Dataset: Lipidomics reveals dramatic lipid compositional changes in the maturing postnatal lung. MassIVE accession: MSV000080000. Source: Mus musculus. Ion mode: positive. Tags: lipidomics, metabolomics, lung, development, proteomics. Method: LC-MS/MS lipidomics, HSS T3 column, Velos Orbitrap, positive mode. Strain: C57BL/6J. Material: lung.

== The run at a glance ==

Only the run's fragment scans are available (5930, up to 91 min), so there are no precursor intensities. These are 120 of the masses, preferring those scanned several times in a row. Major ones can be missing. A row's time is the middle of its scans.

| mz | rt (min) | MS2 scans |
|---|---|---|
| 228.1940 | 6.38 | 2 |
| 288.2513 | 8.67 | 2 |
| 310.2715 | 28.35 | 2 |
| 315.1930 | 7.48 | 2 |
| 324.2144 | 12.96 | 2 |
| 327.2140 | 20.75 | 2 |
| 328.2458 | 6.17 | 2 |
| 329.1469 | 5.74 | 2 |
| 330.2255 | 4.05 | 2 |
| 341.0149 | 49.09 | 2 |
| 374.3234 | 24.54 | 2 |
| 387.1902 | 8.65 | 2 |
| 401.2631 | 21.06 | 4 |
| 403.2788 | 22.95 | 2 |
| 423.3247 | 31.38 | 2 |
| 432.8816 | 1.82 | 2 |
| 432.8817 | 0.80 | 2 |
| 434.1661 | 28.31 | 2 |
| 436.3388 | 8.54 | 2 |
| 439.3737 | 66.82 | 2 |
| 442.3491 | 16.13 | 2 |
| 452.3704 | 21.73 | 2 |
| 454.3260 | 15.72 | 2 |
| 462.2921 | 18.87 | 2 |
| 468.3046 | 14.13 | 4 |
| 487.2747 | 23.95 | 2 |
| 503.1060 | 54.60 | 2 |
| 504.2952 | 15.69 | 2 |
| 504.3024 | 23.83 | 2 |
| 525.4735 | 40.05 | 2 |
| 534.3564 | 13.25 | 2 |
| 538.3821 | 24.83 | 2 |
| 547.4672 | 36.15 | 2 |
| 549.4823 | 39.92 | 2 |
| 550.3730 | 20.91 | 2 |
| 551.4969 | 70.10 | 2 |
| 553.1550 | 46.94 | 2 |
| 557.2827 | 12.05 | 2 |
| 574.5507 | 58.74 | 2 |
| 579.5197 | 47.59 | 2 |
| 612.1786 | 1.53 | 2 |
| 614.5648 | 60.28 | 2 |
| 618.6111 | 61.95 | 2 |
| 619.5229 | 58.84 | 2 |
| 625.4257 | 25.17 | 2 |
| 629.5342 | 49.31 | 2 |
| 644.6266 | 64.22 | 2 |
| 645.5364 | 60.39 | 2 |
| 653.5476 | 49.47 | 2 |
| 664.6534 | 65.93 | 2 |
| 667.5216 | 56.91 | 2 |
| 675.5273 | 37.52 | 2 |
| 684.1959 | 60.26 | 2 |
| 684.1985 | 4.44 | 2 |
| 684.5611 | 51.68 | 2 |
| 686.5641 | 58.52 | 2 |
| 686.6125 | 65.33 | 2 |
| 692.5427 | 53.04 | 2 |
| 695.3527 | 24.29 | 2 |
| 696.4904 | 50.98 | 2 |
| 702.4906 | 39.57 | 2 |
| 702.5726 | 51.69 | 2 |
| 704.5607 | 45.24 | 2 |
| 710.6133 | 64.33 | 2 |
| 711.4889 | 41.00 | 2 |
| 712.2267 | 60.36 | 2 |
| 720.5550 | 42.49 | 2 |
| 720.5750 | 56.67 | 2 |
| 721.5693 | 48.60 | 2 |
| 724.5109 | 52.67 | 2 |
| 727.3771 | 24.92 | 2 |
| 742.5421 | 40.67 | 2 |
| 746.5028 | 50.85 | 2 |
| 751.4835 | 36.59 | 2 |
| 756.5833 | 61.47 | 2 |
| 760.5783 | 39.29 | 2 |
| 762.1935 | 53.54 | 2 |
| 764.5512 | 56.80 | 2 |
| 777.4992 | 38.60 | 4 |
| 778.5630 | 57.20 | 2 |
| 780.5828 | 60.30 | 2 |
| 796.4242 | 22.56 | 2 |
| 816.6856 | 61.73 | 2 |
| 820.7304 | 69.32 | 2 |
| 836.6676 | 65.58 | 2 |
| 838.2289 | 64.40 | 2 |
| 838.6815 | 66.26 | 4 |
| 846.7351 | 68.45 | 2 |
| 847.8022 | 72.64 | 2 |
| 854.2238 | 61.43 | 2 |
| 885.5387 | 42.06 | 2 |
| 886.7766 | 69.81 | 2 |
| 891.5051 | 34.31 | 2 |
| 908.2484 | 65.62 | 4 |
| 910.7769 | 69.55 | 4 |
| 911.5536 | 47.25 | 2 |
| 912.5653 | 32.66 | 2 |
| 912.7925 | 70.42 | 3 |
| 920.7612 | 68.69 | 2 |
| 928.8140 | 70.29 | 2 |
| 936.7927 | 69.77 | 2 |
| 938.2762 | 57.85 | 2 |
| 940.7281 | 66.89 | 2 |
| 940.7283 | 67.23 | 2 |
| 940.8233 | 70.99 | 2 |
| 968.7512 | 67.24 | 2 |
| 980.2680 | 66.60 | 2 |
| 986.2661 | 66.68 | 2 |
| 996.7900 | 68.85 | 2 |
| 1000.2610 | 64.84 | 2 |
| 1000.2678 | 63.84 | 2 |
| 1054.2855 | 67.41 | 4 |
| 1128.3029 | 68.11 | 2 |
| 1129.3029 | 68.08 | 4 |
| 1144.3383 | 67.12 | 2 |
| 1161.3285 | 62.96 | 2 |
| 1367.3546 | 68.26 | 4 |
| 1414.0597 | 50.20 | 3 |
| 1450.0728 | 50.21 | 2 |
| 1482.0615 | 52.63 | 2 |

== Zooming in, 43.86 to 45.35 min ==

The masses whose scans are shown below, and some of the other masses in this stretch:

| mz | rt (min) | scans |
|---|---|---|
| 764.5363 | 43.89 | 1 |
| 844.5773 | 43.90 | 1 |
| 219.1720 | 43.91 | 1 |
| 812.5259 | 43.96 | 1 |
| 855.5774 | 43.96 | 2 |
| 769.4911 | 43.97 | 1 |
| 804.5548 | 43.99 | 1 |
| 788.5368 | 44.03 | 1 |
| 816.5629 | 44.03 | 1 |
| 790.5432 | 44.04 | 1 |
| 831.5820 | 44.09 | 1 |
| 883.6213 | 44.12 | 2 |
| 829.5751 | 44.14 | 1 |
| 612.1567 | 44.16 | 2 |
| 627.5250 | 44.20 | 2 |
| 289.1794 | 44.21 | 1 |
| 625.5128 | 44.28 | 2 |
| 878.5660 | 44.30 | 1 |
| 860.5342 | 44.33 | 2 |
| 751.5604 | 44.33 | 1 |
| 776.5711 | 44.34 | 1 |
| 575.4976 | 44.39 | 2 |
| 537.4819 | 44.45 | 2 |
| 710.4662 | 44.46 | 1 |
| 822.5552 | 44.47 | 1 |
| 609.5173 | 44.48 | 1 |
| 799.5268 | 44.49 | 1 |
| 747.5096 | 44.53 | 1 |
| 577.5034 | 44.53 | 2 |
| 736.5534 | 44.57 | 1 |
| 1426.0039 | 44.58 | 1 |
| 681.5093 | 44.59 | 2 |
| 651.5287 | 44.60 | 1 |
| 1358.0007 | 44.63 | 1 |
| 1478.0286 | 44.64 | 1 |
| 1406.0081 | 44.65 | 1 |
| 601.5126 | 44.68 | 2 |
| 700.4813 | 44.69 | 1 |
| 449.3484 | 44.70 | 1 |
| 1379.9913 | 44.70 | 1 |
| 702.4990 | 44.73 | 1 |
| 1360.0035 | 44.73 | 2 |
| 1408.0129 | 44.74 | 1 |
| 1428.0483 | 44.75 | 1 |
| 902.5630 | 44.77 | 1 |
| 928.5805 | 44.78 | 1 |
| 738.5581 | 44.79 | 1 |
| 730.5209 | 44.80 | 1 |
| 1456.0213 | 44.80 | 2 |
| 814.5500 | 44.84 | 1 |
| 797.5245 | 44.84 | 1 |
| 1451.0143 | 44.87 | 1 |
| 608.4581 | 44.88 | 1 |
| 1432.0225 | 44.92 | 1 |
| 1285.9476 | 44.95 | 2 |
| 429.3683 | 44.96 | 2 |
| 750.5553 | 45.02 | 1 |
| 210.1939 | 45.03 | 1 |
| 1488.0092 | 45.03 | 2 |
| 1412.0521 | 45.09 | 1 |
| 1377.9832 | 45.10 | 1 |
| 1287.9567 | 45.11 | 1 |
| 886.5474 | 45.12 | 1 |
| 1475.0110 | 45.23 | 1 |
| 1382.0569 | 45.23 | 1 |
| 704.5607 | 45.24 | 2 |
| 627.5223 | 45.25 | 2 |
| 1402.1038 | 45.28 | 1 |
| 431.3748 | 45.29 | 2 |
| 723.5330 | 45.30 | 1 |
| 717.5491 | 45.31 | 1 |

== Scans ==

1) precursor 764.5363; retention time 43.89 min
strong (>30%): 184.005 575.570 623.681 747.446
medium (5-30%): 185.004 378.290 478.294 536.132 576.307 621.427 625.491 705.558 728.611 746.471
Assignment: Ion formula probably C40H79NO10P+. This scan alone may not settle the call. Much of the strong signal is not assigned to this ion.

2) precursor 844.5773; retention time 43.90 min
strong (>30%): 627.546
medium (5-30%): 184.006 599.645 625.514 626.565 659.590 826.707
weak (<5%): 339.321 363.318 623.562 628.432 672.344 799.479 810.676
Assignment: Ion formula probably C49H83NO8P+.
Fragment ions:
  m/z 659.590 C43H79O4+

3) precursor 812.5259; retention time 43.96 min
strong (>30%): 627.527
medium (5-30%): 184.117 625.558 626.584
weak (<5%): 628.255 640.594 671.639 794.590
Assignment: Ion formula probably C44H77NO10P+. The selected precursor is its M+2 isotope peak.

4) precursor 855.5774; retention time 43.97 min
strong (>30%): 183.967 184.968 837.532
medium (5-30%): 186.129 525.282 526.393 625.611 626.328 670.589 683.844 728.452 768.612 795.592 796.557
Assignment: Ion formula probably C44H85N2NaO10P+. This ion alone may not settle the call. Confidence 0.54.
Fragment ions:
  m/z 184.968 C4H2NaO7+

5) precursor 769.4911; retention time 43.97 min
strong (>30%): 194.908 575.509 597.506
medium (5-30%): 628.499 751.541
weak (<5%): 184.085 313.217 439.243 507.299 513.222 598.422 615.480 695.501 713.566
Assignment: Ion formula probably C40H75NaO10P+.
Fragment ions:
  m/z 628.499 C38H69NaO5+•
  m/z 597.506 C36H69O6+

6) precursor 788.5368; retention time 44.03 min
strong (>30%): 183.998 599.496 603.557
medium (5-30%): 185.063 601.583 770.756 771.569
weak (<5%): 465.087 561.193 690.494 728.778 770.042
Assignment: Fragments are those of a phosphatidylglycerol (or its isomer BMP). Mass fits PG 36:4, C42H75O10P, as [M+NH4]+.
Fragment ions:
  m/z 183.998 C7H4O6+•

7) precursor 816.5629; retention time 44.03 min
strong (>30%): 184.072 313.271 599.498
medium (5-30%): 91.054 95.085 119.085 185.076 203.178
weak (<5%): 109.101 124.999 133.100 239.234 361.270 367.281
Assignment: By mass alone: 119.085 C9H11+, 95.085 C7H11+, 91.054 C7H7+.

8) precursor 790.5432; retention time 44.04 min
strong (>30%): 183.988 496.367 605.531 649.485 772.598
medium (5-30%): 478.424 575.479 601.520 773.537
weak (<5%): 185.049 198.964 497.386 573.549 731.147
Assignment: Ion formula probably C42H79NO10P+. The selected precursor is its M+2 isotope peak.

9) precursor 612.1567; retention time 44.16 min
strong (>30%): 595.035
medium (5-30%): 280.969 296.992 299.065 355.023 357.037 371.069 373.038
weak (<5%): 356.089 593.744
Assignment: Reads as siloxane background ion. This scan alone may not settle the call. Confidence 0.93.

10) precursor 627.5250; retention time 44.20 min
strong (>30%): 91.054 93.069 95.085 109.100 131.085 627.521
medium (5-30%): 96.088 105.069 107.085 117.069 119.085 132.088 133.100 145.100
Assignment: By mass alone: 145.100 C11H13+, 133.100 C10H13+, 131.085 C10H11+, 119.085 C9H11+, 117.069 C9H9+, 109.100 C8H13+, 107.085 C8H11+, 105.069 C8H9+, 95.085 C7H11+, 93.069 C7H9+, 91.054 C7H7+. Candidate ion formulas, none certain: C36H71N2O6+ 0.34.

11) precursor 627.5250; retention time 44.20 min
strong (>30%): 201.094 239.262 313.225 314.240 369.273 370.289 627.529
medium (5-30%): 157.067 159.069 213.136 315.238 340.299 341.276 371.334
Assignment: No annotation.

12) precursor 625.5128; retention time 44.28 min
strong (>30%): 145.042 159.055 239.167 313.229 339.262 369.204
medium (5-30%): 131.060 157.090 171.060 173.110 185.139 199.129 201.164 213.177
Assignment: The ion is C41H69O4+. This scan alone may not settle the call. Much of the strong signal is not assigned to this ion.

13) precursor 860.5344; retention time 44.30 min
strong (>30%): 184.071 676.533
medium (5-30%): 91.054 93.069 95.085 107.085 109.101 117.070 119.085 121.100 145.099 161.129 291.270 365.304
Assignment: Ion formula probably C48H79NO10P+. Confidence 0.80. Class: Glycerophospholipids.
Fragment ions:
  m/z 365.304 C23H41O3+
  m/z 184.071 C5H15NO4P+
  m/z 145.099 C11H13+
  m/z 121.100 C9H13+
  m/z 119.085 C9H11+
  m/z 117.070 C9H9+
  m/z 109.101 C8H13+
  m/z 107.085 C8H11+
  m/z 95.085 C7H11+
  m/z 93.069 C7H9+
  m/z 91.054 C7H7+

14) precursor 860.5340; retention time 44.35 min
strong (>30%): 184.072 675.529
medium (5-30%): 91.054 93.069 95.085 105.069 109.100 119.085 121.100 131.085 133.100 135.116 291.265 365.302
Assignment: PS 42:8, C48H78NO10P, [M+H]+; phosphatidylserine by its class-specific fragments.
Fragment ions:
  m/z 365.302 C23H41O3+
  m/z 291.265 C20H35O+
  m/z 135.116 C10H15+
  m/z 133.100 C10H13+
  m/z 131.085 C10H11+
  m/z 121.100 C9H13+
  m/z 119.085 C9H11+
  m/z 109.100 C8H13+
  m/z 105.069 C8H9+
  m/z 95.085 C7H11+
  m/z 93.069 C7H9+
  m/z 91.054 C7H7+

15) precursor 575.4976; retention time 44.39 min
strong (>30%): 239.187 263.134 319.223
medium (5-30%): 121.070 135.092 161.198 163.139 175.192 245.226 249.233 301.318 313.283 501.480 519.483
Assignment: The ion is C37H67O4+. This scan alone may not settle the call. Much of the strong signal is not assigned to this ion.

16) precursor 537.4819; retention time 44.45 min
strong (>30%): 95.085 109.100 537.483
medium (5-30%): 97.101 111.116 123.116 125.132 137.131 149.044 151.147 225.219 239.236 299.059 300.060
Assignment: Ion formula probably C34H65O4+.
Fragment ions:
  m/z 537.483 C34H65O4+ precursor
  m/z 239.236 C16H31O+
  m/z 225.219 C15H29O+
  m/z 151.147 C11H19+
  m/z 137.131 C10H17+
  m/z 125.132 C9H17+
  m/z 123.116 C9H15+
  m/z 111.116 C8H15+
  m/z 109.100 C8H13+
  m/z 97.101 C7H13+
  m/z 95.085 C7H11+

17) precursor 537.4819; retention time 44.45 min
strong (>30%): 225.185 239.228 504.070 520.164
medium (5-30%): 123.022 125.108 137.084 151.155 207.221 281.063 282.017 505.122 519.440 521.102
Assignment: The ion is C34H65O4+. This scan alone may not settle the call.

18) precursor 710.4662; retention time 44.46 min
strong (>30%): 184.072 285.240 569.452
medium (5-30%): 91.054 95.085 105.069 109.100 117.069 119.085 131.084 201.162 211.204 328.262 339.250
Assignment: The ion is C39H69NO8P+. Confidence 0.99. Class: Glycerophospholipids.
Fragment ions:
  m/z 569.452 C37H61O4+
  m/z 339.250 C20H35O4+
  m/z 328.262 C22H34NO+
  m/z 285.240 C17H33O3+
  m/z 211.204 C14H27O+
  m/z 201.162 C15H21+
  m/z 184.072 C5H15NO4P+
  m/z 131.084 C10H11+
  m/z 119.085 C9H11+
  m/z 117.069 C9H9+
  m/z 109.100 C8H13+
  m/z 105.069 C8H9+
  m/z 95.085 C7H11+
  m/z 91.054 C7H7+

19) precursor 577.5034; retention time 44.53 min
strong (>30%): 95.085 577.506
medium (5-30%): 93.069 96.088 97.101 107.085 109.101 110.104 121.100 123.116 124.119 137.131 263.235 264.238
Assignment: By mass alone: 137.131 C10H17+, 123.116 C9H15+, 121.100 C9H13+, 109.101 C8H13+, 107.085 C8H11+, 97.101 C7H13+, 95.085 C7H11+, 93.069 C7H9+.

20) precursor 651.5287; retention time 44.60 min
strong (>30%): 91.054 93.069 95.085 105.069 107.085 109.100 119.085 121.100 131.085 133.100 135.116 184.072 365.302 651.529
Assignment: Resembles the [M+H-H2O]+ spectrum of DG 36:6 (m/z 595.4721); the precursor differs by +C4H8. 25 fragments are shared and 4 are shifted. Ion formula C43H71O4+. Treat the relationship as a lead only.
Fragment ions:
  m/z 651.529 C43H71O4+ precursor
  m/z 135.116 C10H15+
  m/z 133.100 C10H13+
  m/z 131.085 C10H11+
  m/z 121.100 C9H13+
  m/z 119.085 C9H11+
  m/z 109.100 C8H13+
  m/z 107.085 C8H11+
  m/z 105.069 C8H9+
  m/z 95.085 C7H11+
  m/z 93.069 C7H9+
  m/z 91.054 C7H7+

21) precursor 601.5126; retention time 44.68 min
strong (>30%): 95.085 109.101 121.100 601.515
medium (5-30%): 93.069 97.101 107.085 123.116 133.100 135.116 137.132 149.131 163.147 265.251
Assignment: Likely formula C39H70O5 ([M+H-H2O]+, ion C39H69O4+). Confidence 0.96. Class: Glycerolipids.
Fragment ions:
  m/z 601.515 C39H69O4+ precursor
  m/z 265.251 C18H33O+
  m/z 163.147 C12H19+
  m/z 149.131 C11H17+
  m/z 137.132 C10H17+
  m/z 135.116 C10H15+
  m/z 133.100 C10H13+
  m/z 123.116 C9H15+
  m/z 121.100 C9H13+
  m/z 109.101 C8H13+
  m/z 107.085 C8H11+
  m/z 97.101 C7H13+
  m/z 95.085 C7H11+
  m/z 93.069 C7H9+

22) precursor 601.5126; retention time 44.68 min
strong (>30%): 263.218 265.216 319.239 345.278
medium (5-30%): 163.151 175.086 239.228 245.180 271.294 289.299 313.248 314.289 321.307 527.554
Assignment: Ion formula probably C39H69O4+.

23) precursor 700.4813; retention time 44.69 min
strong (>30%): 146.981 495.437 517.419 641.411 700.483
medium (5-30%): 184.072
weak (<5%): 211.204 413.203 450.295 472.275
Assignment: Likely formula C36H72NO8P ([M+Na]+, ion C36H72NNaO8P+). Confidence 0.98. Class: Glycerophospholipids.
Fragment ions:
  m/z 700.483 C36H72NNaO8P+ precursor
  m/z 641.411 C33H63NaO8P+ (C3H9N lost)
  m/z 517.419 C31H58NaO4+
  m/z 413.203 C19H35NaO6P+
  m/z 146.981 C2H5NaO4P+

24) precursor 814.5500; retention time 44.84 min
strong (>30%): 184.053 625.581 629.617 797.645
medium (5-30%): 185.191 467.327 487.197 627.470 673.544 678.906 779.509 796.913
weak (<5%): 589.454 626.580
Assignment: Ion formula probably C44H81NO10P+. This scan alone may not settle the call. Confidence 0.70.
Fragment ions:
  m/z 629.617 C43H81O2+
  m/z 627.470 C36H68O6P+
  m/z 589.454 C33H66O6P+
  m/z 467.327 C27H48O4P+

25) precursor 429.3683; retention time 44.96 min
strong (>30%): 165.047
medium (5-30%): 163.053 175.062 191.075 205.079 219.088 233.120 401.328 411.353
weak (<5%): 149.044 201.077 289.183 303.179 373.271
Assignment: The ion is C29H49O2+. This scan alone may not settle the call. Much of the strong signal is not assigned to this ion.

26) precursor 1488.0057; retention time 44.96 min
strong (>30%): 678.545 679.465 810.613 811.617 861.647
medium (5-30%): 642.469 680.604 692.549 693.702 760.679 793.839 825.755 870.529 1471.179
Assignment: Ion formula probably C75H135N14O16+. Much of the strong signal is not assigned to this ion.

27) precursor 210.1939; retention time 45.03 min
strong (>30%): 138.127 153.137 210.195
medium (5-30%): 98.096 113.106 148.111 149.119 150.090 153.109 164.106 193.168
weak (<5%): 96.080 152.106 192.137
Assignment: Likely formula C12H23N3 ([M+H]+, ion C12H24N3+). Confidence 0.85.
Fragment ions:
  m/z 210.195 C12H24N3+ precursor
  m/z 193.168 C12H21N2+ (NH3 lost)
  m/z 153.137 C9H17N2+ (C3H7N lost)
  m/z 138.127 C9H16N+ (C3H8N2 lost)
  m/z 113.106 C6H13N2+ (C6H11N lost)
  m/z 98.096 C6H12N+
  m/z 96.080 C6H10N+

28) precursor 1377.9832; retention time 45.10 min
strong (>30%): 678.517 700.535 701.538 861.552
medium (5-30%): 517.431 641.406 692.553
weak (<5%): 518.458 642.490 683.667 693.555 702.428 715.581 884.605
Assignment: Ion formula probably C72H144N2NaO16P2+. This scan alone may not settle the call. Much of the strong signal is not assigned to this ion.

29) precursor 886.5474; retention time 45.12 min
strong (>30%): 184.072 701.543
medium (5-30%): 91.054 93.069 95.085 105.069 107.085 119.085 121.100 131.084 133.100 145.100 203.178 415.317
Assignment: PS 44:9, C50H80NO10P, [M+H]+; phosphatidylserine by its class-specific fragments. Sum composition; the individual chains are not resolved.
Fragment ions:
  m/z 415.317 C27H43O3+
  m/z 203.178 C15H23+
  m/z 145.100 C11H13+
  m/z 133.100 C10H13+
  m/z 131.084 C10H11+
  m/z 121.100 C9H13+
  m/z 119.085 C9H11+
  m/z 107.085 C8H11+
  m/z 105.069 C8H9+
  m/z 95.085 C7H11+
  m/z 93.069 C7H9+
  m/z 91.054 C7H7+

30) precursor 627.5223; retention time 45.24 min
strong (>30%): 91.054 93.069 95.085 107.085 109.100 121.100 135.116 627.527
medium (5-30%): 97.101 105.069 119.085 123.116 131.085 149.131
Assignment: By mass alone: 149.131 C11H17+, 135.116 C10H15+, 131.085 C10H11+, 123.116 C9H15+, 121.100 C9H13+, 119.085 C9H11+, 109.100 C8H13+, 107.085 C8H11+, 105.069 C8H9+, 97.101 C7H13+, 95.085 C7H11+, 93.069 C7H9+, 91.054 C7H7+. Candidate ion formulas, none certain: C36H71N2O6+ 0.22.

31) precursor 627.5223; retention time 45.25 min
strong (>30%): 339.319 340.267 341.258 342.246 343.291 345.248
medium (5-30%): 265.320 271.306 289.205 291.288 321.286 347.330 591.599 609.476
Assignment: No annotation.

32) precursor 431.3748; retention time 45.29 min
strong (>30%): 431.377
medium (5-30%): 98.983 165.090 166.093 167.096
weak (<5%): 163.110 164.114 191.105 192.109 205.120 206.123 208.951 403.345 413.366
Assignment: Precursor loses H2O to 413.366, C2H4 to 403.345.

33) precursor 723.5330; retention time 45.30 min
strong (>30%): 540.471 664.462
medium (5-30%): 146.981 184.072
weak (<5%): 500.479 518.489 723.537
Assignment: [M+Na]+ of SM 34:2;O2, C39H77N2O6P. Confidence 0.97.
Fragment ions:
  m/z 723.537 C39H77N2NaO6P+ precursor
  m/z 664.462 C36H68NNaO6P+ (C3H9N lost)
  m/z 540.471 C34H63NNaO2+
  m/z 146.981 C2H5NaO4P+

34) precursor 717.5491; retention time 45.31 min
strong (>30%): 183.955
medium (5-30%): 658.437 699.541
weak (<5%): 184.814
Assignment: Precursor loses H2O to 699.541. Candidate ion formulas, none certain: C39H78N2O7P+ 0.52. If right, neutral C39H77N2O7P, [M+H]+.

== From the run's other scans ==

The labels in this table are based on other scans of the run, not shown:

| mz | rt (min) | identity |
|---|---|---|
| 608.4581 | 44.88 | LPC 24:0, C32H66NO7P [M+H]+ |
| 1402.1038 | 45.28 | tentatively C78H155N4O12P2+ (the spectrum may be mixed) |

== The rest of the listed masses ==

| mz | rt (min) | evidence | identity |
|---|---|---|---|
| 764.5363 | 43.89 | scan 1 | tentatively C40H79NO10P+ (the spectrum may be mixed) |
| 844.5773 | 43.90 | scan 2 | tentatively C49H83NO8P+ |
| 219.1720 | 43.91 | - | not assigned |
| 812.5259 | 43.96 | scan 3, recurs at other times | perhaps an isotope peak of C44H77NO10P+ (perhaps background, or a peak's tail) |
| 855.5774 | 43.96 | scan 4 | tentatively C44H85N2NaO10P+ |
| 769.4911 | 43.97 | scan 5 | tentatively C40H75NaO10P+ |
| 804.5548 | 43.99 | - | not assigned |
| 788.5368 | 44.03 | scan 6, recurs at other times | PG 36:4 or its isomer BMP, C42H75O10P [M+NH4]+ (perhaps background, or a peak's tail) |
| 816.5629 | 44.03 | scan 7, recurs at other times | not assigned (perhaps background, or a peak's tail) |
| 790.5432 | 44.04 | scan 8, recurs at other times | perhaps an isotope peak of C42H79NO10P+ (perhaps background, or a peak's tail) |
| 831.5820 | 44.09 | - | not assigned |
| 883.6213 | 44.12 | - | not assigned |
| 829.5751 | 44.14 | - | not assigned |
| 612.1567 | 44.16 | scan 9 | probably a siloxane background ion |
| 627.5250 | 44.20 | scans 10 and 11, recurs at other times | not assigned (perhaps background, or a peak's tail) |
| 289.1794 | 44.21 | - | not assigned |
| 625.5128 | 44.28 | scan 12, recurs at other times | probably C41H69O4+ (the spectrum may be mixed) (perhaps background, or a peak's tail) |
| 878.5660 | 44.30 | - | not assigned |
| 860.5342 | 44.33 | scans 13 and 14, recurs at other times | PS 42:8, C48H78NO10P [M+H]+ (perhaps background, or a peak's tail) |
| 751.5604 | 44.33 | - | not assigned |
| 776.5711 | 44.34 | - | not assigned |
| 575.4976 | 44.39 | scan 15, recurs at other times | probably C37H67O4+ (the spectrum may be mixed) (perhaps background, or a peak's tail) |
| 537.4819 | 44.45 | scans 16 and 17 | tentatively C34H65O4+ |
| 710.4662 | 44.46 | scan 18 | C39H69NO8P+ |
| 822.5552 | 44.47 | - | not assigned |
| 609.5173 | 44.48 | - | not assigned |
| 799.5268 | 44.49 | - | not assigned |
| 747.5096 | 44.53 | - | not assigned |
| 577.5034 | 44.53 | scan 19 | not assigned |
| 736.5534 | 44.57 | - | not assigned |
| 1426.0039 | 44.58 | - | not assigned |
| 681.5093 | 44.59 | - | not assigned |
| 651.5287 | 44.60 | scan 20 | C43H71O4+ |
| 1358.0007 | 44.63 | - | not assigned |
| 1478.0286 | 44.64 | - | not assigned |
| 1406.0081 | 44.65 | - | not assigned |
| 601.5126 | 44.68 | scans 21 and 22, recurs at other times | probably C39H70O5 [M+H-H2O]+ (perhaps background, or a peak's tail) |
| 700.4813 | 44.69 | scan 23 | probably C36H72NO8P [M+Na]+ |
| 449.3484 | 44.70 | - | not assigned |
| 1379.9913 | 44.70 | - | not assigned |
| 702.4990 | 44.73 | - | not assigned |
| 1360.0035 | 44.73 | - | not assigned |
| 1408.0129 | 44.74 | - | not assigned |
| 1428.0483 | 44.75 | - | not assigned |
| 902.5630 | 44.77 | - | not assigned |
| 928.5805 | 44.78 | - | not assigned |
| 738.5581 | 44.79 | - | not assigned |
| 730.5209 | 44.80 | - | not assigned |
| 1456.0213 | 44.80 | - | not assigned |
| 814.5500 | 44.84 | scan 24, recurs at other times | tentatively C44H81NO10P+ (perhaps background, or a peak's tail) |
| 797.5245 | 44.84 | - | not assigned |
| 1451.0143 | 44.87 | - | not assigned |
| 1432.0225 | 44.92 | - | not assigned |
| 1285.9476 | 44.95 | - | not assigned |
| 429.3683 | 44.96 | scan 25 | probably C29H49O2+ (the spectrum may be mixed) |
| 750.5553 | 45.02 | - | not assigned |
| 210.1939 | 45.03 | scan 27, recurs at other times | probably C12H23N3 [M+H]+ (perhaps background, or a peak's tail) |
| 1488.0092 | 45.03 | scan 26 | tentatively C75H135N14O16+ (the spectrum may be mixed) |
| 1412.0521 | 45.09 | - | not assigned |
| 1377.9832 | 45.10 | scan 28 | tentatively C72H144N2NaO16P2+ (the spectrum may be mixed) |
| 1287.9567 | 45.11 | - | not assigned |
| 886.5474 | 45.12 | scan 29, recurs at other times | PS 44:9, C50H80NO10P [M+H]+ (perhaps background, or a peak's tail) |
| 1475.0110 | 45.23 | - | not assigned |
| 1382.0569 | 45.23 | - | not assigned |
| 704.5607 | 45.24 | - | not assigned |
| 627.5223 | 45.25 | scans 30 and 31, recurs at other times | not assigned (perhaps background, or a peak's tail) |
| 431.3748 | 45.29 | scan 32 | not assigned |
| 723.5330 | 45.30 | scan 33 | SM 34:2;O2, C39H77N2O6P [M+Na]+ |
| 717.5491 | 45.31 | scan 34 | not assigned |